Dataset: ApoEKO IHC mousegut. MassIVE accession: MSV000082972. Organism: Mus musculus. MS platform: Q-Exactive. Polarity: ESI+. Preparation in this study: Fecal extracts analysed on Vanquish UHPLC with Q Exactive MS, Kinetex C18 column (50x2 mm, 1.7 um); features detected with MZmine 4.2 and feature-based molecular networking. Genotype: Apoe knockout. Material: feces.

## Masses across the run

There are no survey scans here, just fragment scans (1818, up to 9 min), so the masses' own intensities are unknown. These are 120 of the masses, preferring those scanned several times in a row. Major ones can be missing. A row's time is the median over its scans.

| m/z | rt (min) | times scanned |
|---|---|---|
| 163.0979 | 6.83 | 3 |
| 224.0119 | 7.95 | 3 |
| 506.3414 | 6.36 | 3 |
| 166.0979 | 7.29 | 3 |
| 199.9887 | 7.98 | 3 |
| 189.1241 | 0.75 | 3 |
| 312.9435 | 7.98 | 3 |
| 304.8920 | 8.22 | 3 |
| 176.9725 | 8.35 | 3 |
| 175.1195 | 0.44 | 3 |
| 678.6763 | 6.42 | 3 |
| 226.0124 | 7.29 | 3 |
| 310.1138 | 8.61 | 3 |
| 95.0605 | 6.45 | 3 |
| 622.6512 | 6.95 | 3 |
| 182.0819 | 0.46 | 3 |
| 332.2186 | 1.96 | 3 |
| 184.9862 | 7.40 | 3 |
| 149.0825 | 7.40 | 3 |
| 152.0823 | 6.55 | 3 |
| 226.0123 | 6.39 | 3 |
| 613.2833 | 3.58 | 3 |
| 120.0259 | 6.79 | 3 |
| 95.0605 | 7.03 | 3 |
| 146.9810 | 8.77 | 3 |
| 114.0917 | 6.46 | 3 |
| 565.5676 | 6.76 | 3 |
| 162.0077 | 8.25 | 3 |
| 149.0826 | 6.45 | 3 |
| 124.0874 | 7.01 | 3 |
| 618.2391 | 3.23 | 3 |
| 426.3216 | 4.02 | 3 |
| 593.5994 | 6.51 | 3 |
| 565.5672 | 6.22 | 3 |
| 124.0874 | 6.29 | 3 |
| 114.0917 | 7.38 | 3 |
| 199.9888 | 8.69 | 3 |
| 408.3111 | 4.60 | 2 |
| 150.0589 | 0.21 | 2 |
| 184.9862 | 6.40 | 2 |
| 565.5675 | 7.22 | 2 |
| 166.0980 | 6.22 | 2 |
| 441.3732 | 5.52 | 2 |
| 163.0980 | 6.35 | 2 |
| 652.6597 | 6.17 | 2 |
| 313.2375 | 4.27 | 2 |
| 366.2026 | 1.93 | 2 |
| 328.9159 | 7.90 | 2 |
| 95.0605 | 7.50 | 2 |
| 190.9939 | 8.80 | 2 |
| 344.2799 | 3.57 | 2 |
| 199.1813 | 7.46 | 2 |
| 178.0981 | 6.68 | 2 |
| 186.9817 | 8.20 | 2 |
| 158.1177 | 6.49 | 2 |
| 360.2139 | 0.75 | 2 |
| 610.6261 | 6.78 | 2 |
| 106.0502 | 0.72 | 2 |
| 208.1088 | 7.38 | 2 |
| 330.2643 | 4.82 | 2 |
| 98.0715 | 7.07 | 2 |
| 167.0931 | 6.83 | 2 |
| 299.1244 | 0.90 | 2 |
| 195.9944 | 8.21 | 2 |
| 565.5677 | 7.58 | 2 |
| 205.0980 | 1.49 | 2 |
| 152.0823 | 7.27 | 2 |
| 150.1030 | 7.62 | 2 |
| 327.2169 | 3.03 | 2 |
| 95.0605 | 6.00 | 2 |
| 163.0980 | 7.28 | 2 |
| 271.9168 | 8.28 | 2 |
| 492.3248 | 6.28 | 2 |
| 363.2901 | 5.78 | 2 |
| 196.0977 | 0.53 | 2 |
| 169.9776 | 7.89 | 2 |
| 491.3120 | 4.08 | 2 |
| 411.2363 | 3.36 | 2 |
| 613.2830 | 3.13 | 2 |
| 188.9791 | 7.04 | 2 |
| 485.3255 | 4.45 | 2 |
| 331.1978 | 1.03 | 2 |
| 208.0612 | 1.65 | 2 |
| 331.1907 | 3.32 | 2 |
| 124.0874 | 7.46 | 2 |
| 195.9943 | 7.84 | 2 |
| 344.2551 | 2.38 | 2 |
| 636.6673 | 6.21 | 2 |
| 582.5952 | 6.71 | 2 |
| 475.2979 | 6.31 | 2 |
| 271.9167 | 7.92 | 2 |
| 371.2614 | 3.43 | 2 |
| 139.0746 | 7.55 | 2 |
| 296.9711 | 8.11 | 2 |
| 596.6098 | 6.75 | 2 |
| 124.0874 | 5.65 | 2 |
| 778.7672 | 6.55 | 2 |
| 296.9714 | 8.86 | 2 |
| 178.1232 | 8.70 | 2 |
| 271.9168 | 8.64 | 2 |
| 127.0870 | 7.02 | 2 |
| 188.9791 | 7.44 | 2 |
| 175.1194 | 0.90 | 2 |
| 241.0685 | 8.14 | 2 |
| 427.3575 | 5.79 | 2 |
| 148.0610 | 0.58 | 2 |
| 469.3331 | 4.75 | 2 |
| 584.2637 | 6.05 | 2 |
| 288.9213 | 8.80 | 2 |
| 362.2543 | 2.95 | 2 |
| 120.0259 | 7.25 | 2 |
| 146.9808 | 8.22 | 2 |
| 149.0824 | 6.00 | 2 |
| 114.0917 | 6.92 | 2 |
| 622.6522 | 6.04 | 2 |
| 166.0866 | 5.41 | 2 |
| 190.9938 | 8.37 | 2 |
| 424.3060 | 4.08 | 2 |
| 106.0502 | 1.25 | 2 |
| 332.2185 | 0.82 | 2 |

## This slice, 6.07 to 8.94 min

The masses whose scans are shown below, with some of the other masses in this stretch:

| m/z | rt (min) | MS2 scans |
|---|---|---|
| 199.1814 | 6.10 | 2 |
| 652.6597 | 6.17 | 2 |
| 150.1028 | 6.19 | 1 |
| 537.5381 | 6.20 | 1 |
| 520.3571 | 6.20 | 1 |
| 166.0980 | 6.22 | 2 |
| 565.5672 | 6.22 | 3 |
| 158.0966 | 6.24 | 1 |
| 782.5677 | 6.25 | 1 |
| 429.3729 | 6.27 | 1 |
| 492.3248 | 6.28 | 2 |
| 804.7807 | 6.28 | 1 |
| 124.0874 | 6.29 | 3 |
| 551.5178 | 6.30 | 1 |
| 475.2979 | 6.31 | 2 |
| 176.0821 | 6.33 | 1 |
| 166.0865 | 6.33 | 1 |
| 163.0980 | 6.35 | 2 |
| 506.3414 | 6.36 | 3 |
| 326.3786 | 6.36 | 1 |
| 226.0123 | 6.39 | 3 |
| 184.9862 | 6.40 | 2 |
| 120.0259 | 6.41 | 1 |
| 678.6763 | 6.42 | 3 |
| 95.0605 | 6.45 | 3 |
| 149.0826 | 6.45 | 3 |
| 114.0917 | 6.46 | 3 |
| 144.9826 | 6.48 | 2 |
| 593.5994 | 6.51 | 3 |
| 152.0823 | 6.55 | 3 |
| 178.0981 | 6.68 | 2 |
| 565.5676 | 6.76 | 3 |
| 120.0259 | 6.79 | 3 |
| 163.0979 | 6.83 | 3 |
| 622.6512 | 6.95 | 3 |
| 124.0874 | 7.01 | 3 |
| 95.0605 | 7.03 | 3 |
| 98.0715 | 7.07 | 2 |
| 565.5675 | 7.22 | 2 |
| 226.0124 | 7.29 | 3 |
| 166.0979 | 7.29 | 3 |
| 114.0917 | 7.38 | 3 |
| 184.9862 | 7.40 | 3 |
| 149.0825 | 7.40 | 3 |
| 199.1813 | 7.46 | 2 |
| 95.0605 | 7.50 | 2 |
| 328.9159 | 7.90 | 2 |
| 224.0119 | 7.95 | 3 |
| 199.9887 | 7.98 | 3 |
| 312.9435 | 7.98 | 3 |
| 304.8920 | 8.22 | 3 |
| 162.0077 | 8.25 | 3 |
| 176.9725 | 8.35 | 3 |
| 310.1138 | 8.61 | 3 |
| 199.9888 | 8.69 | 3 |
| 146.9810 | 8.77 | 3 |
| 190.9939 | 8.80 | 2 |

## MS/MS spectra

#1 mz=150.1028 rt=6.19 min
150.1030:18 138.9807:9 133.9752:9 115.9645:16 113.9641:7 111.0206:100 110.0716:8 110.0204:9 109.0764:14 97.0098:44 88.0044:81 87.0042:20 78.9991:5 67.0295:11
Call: Tentative composition C8H12N3+. This spectrum alone may not be enough to confirm it. Some main peaks are unassigned, so the spectrum may be mixed.

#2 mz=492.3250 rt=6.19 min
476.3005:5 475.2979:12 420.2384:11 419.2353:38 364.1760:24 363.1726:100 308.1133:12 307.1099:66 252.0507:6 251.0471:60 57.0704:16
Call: Tentatively bis(2,4-ditert-butylphenyl) hydrogen phosphate, CC(C)(C)c1ccc(OP(=O)(O)Oc2ccc(C(C)(C)C)cc2C(C)(C)C)c(C(C)(C)C)c1 (C28H43O4P, [M+NH4]+). Estimated probability 0.64. Likely class: Organic phosphoric acids and derivatives.
Candidates for C28H43O4P [M+NH4]+, with the chance of each:
  64% bis(2,4-ditert-butylphenyl) hydrogen phosphate, CC(C)(C)c1ccc(OP(=O)(O)Oc2ccc(C(C)(C)C)cc2C(C)(C)C)c(C(C)(C)C)c1
  4% bis(2,6-ditert-butylphenyl) hydrogen phosphate, CC(C)(C)c1cccc(C(C)(C)C)c1OP(=O)(O)Oc1c(C(C)(C)C)cccc1C(C)(C)C
  3% bis(3,5-ditert-butylphenyl) hydrogen phosphate, CC(C)(C)c1cc(OP(=O)(O)Oc2cc(C(C)(C)C)cc(C(C)(C)C)c2)cc(C(C)(C)C)c1
  29% not listed
Annotated peaks:
  475.2979 C28H44O4P+ loss of NH3
  419.2353 C24H36O4P+ loss of C4H11N
  363.1726 C20H28O4P+
  307.1099 C16H20O4P+
  251.0471 C12H12O4P+
  57.0704 C4H9+

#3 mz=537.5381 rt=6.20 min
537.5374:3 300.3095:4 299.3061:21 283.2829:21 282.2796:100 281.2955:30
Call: [M+H]+ of C34H68N2O2; a weak lead is N-[2-(hexadecanoylamino)ethyl]hexadecanamide, CCCCCCCCCCCCCCCC(=O)NCCNC(=O)CCCCCCCCCCCCCCC or something close to it. Estimated probability 0.68. Likely class: Fatty Acyls.
Annotated peaks:
  537.5374 precursor
  299.3061 C18H39N2O+
  282.2796 C18H36NO+
  281.2955 C18H37N2+

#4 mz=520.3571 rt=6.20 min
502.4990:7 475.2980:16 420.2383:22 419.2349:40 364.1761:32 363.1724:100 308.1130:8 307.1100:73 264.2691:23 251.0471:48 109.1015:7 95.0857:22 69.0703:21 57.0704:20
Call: Tentative composition C30H51NO4P+. Estimated probability 0.63.
Annotated peaks:
  475.2980 C28H44O4P+ loss of C2H7N
  419.2349 C24H36O4P+
  363.1724 C20H28O4P+
  307.1100 C16H20O4P+
  264.2691 C18H34N+
  251.0471 C12H12O4P+
  109.1015 C8H13+
  95.0857 C7H11+
  69.0703 C5H9+
  57.0704 C4H9+

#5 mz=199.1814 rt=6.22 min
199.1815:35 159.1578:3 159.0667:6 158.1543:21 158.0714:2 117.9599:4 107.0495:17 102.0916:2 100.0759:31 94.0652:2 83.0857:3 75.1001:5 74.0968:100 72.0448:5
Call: C11H23N2O+; most likely C11H22N2O as [M+H]+. No structure assigned. Estimated probability 0.86. Likely class: Organic carbonic acids and derivatives.
Candidates for C11H22N2O [M+H]+, with the chance of each:
  36% 3-cyclohexyl-1,1-diethylurea, CCN(CC)C(=O)NC1CCCCC1
  4% 1,1-diethyl-3-(1-methylcyclopentyl)urea, CCN(CC)C(=O)NC1(C)CCCC1
  60% not listed
Annotated peaks:
  199.1815 precursor
  158.1543 C9H20NO+ loss of C2H3N
  107.0495 C7H7O+
  100.0759 C5H10NO+ loss of C6H13N
  74.0968 C4H12N+
  72.0448 C3H6NO+

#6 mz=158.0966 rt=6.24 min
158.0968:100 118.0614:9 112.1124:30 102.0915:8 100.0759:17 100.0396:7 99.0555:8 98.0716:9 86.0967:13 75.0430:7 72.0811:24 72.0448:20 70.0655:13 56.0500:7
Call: Formula: undetermined. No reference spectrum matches.

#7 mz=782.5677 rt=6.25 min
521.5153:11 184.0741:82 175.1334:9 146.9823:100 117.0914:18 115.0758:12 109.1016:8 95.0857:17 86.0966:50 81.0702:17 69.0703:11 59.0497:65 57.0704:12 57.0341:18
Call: The ion is C42H82NNaO8P+. Estimated probability 0.91. Likely class: Glycerophospholipids. A better scan would help confirm this.
Annotated peaks:
  175.1334 C9H19O3+
  146.9823 C2H5NaO4P+
  117.0914 C6H13O2+
  115.0758 C6H11O2+
  109.1016 C8H13+
  95.0857 C7H11+
  86.0966 C5H12N+
  81.0702 C6H9+
  69.0703 C5H9+
  59.0497 C3H7O+
  57.0704 C4H9+
  57.0341 C3H5O+

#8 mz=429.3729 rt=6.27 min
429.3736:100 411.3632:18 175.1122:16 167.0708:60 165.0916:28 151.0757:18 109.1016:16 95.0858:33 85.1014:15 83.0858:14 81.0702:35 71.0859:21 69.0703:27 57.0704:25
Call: C29H49O2+; most likely C29H48O2 as [M+H]+. No structure assigned. Estimated probability 0.94. Likely class: Steroids and steroid derivatives.
Candidates for C29H48O2 [M+H]+, with the chance of each:
  46% CCC(CCC(C)C1CCC2C3C(=O)C=C4CC(O)CCC4(C)C3CCC12C)C(C)C
  8% Stigmastane-3,6-dione, CCC(CCC(C)C1CCC2C3CC(=O)C4CC(=O)CCC4(C)C3CCC12C)C(C)C
  4% CCC(CCC(C)C1CCC2C3C(C=O)=C4CC(O)CCC4(C)C3CCC12C)C(C)C
  3% CCC(CCC(C)C1CCC2C3C(=O)C(=O)C4CCCCC4(C)C3CCC12C)C(C)C
  39% not listed
Annotated peaks:
  429.3736 precursor
  411.3632 C29H47O+ loss of H2O
  175.1122 C12H15O+
  165.0916 C10H13O2+
  151.0757 C9H11O2+
  109.1016 C8H13+
  95.0858 C7H11+
  85.1014 C6H13+
  83.0858 C6H11+
  81.0702 C6H9+
  71.0859 C5H11+
  69.0703 C5H9+
  57.0704 C4H9+

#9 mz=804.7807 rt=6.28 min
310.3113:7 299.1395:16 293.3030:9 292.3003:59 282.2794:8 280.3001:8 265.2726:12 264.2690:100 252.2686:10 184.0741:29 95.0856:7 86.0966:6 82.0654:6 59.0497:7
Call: C52H102NO4+; most likely C52H101NO4 as [M+H]+. No structure assigned. Estimated probability 0.75.
Annotated peaks:
  310.3113 C20H40NO+
  292.3003 C20H38N+
  282.2794 C18H36NO+
  280.3001 C19H38N+
  264.2690 C18H34N+
  252.2686 C17H34N+
  95.0856 C7H11+
  86.0966 C5H12N+
  82.0654 C5H8N+
  59.0497 C3H7O+

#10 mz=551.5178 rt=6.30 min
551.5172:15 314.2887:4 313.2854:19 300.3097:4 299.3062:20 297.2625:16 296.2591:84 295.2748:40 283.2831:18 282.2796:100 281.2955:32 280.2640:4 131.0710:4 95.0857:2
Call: Tentative composition C34H67N2O3+. Estimated probability 0.84.
Annotated peaks:
  551.5172 precursor
  313.2854 C18H37N2O2+
  299.3062 C18H39N2O+
  296.2591 C18H34NO2+
  295.2748 C18H35N2O+
  282.2796 C18H36NO+
  281.2955 C18H37N2+
  280.2640 C18H34NO+

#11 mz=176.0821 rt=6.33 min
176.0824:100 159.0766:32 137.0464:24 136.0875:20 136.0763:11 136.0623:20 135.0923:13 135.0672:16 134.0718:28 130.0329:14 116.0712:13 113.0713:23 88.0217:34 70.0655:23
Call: Tentative composition C9H10N3O+. This ion alone may not settle the call.

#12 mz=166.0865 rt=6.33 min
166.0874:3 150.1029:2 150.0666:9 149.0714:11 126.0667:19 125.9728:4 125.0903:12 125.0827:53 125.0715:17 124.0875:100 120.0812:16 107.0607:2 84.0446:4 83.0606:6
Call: Tentative composition C9H12NO2+.

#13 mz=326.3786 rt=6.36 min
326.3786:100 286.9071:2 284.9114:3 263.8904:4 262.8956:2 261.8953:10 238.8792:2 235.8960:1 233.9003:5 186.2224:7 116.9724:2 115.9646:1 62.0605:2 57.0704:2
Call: Small ions: 62.0605 C2H8NO+, 57.0704 C4H9+. Formula: undetermined. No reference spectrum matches.

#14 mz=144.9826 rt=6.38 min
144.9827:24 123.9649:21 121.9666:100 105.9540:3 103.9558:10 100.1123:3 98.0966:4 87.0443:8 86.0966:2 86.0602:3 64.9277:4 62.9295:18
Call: Reads as inorganic or metal-containing ion. Estimated probability 0.80.

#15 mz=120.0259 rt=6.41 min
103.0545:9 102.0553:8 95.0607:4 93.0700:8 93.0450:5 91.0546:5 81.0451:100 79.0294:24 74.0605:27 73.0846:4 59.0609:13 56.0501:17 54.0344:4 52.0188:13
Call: Formula: undetermined. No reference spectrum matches.

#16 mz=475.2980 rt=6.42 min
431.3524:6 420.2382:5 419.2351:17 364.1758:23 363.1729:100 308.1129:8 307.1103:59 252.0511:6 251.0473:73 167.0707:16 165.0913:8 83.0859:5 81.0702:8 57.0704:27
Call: This mass peaks at the same time as that of scan 2, and together they fit one molecule, C28H43O4P, as [M+NH4]+ there and [M+H]+ here. Tentatively bis(2,4-ditert-butylphenyl) hydrogen phosphate, CC(C)(C)c1ccc(OP(=O)(O)Oc2ccc(C(C)(C)C)cc2C(C)(C)C)c(C(C)(C)C)c1 (C28H43O4P, [M+H]+). Estimated probability 0.55. Likely class: Organic phosphoric acids and derivatives.
Candidates for C28H43O4P [M+H]+, with the chance of each:
  55% bis(2,4-ditert-butylphenyl) hydrogen phosphate, CC(C)(C)c1ccc(OP(=O)(O)Oc2ccc(C(C)(C)C)cc2C(C)(C)C)c(C(C)(C)C)c1
  45% not listed
Annotated peaks:
  419.2351 C24H36O4P+ loss of C4H8
  363.1729 C20H28O4P+
  307.1103 C16H20O4P+
  251.0473 C12H12O4P+
  83.0859 C6H11+
  81.0702 C6H9+
  57.0704 C4H9+

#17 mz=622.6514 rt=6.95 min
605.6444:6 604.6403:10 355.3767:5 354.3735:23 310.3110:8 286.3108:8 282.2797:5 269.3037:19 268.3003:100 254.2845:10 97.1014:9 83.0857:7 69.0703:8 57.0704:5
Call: C41H84NO2+; most likely C41H83NO2 as [M+H]+. No structure assigned. Estimated probability 0.77.
Candidates for C41H83NO2 [M+H]+, with the chance of each:
  12% CCCCCCCCCCCCCCCCCCCCCCC(=O)NC(C)C(O)CCCCCCCCCCCCCCC (in silico)
  88% not listed
Annotated peaks:
  604.6403 C41H82NO+ loss of H2O
  354.3735 C23H48NO+
  310.3110 C20H40NO+
  286.3108 C18H40NO+
  282.2797 C18H36NO+
  268.3003 C18H38N+
  254.2845 C17H36N+
  97.1014 C7H13+
  83.0857 C6H11+
  69.0703 C5H9+
  57.0704 C4H9+

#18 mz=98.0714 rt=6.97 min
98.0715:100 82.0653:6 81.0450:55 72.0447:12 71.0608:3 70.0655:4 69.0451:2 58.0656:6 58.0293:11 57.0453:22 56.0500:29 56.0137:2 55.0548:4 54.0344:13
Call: The ion is C4H8N3+. Estimated probability 1.00.
Annotated peaks:
  98.0715 precursor
  81.0450 C4H5N2+ loss of NH3
  71.0608 C3H7N2+ loss of HCN
  58.0656 C3H8N+ loss of CN2
  57.0453 C2H5N2+ loss of C2H3N
  56.0500 C3H6N+ loss of CH2N2
  54.0344 C3H4N+ loss of CH4N2

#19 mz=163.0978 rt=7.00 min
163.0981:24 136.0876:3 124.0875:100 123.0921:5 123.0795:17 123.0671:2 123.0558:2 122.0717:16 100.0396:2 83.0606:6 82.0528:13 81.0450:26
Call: The ion is C8H11N4+. Estimated probability 0.94.
Annotated peaks:
  163.0981 precursor
  124.0875 C6H10N3+ loss of C2HN
  123.0921 C7H11N2+ loss of CN2
  123.0795 C6H9N3+•
  122.0717 C6H8N3+ loss of C2H3N
  83.0606 C4H7N2+ loss of C4H4N2
  81.0450 C4H5N2+ loss of C4H6N2

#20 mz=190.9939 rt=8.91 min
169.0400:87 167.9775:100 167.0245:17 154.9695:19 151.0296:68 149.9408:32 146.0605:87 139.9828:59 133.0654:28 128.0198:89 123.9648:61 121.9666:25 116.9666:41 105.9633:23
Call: Reads as inorganic or metal-containing ion. Estimated probability 0.80.

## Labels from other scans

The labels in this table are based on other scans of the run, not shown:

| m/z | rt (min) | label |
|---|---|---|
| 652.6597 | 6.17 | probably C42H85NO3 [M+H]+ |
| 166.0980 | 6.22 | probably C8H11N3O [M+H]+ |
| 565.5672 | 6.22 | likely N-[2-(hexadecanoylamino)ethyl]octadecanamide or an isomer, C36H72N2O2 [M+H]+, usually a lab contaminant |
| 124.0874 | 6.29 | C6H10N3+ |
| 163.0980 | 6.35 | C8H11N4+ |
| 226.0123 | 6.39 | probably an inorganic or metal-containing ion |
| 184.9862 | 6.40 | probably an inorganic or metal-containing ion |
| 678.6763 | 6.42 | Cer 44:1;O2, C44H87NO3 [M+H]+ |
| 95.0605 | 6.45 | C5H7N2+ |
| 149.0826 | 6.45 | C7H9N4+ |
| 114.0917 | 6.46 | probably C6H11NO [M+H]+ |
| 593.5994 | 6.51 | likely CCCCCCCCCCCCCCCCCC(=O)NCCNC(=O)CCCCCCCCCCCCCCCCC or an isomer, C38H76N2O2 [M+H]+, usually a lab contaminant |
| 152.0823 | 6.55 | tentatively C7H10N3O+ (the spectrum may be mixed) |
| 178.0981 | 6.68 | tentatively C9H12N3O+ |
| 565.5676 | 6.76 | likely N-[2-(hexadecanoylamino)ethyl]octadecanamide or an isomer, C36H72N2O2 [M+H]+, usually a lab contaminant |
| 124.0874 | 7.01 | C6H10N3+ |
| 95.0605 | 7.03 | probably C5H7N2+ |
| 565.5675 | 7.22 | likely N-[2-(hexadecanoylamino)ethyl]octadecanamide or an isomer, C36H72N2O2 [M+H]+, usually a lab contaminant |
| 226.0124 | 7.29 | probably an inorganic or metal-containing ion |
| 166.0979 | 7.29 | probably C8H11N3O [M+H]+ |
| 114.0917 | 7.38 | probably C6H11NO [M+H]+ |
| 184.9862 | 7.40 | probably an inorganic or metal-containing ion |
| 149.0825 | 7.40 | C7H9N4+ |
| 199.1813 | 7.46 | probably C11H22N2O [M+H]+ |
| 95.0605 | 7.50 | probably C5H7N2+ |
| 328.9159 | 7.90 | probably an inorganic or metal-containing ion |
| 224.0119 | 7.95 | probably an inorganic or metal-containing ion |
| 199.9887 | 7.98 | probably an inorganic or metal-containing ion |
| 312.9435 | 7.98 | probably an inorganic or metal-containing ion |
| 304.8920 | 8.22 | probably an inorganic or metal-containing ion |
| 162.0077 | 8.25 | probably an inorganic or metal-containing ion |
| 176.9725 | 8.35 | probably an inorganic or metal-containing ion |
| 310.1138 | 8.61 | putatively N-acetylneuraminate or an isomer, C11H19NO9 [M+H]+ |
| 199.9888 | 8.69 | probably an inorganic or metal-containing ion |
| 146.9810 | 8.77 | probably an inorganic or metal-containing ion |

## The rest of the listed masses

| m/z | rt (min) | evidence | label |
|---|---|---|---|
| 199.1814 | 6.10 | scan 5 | probably C11H22N2O [M+H]+ |
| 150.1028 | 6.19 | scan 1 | tentatively C8H12N3+ (the spectrum may be mixed) |
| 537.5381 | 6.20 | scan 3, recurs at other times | tentatively N-[2-(hexadecanoylamino)ethyl]hexadecanamide or an isomer, C34H68N2O2 [M+H]+, usually a lab contaminant (perhaps background, or a peak's tail) |
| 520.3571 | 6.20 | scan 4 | tentatively C30H51NO4P+ |
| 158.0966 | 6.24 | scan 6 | unlabelled |
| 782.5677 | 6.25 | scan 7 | probably C42H82NNaO8P+ |
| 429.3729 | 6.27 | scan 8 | probably C29H48O2 [M+H]+ |
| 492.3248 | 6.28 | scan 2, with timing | probably [M+NH4]+ of the molecule that gives 475.2979 (C28H43O4P), usually a lab contaminant |
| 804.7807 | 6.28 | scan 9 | probably C52H101NO4 [M+H]+ |
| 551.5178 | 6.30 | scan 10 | tentatively C34H67N2O3+ |
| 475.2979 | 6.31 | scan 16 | tentatively bis(2,4-ditert-butylphenyl) hydrogen phosphate, C28H43O4P [M+H]+, usually a lab contaminant |
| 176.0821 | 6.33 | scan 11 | tentatively C9H10N3O+ |
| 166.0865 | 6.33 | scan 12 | tentatively C9H12NO2+ |
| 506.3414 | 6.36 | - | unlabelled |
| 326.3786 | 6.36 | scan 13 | unlabelled |
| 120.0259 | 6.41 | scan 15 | unlabelled |
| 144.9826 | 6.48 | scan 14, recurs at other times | probably an inorganic or metal-containing ion (perhaps background, or a peak's tail) |
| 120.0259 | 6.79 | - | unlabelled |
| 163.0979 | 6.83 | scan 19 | C8H11N4+ |
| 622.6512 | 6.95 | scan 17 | probably C41H83NO2 [M+H]+ |
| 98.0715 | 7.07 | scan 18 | C4H8N3+ |
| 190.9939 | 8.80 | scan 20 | probably an inorganic or metal-containing ion |

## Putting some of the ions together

- At 6.31 min, 2 masses probably come from one molecule, tentatively bis(2,4-ditert-butylphenyl) hydrogen phosphate (C28H43O4P), usually a lab contaminant: 475.2979 [M+H]+ and 492.3248 [M+NH4]+.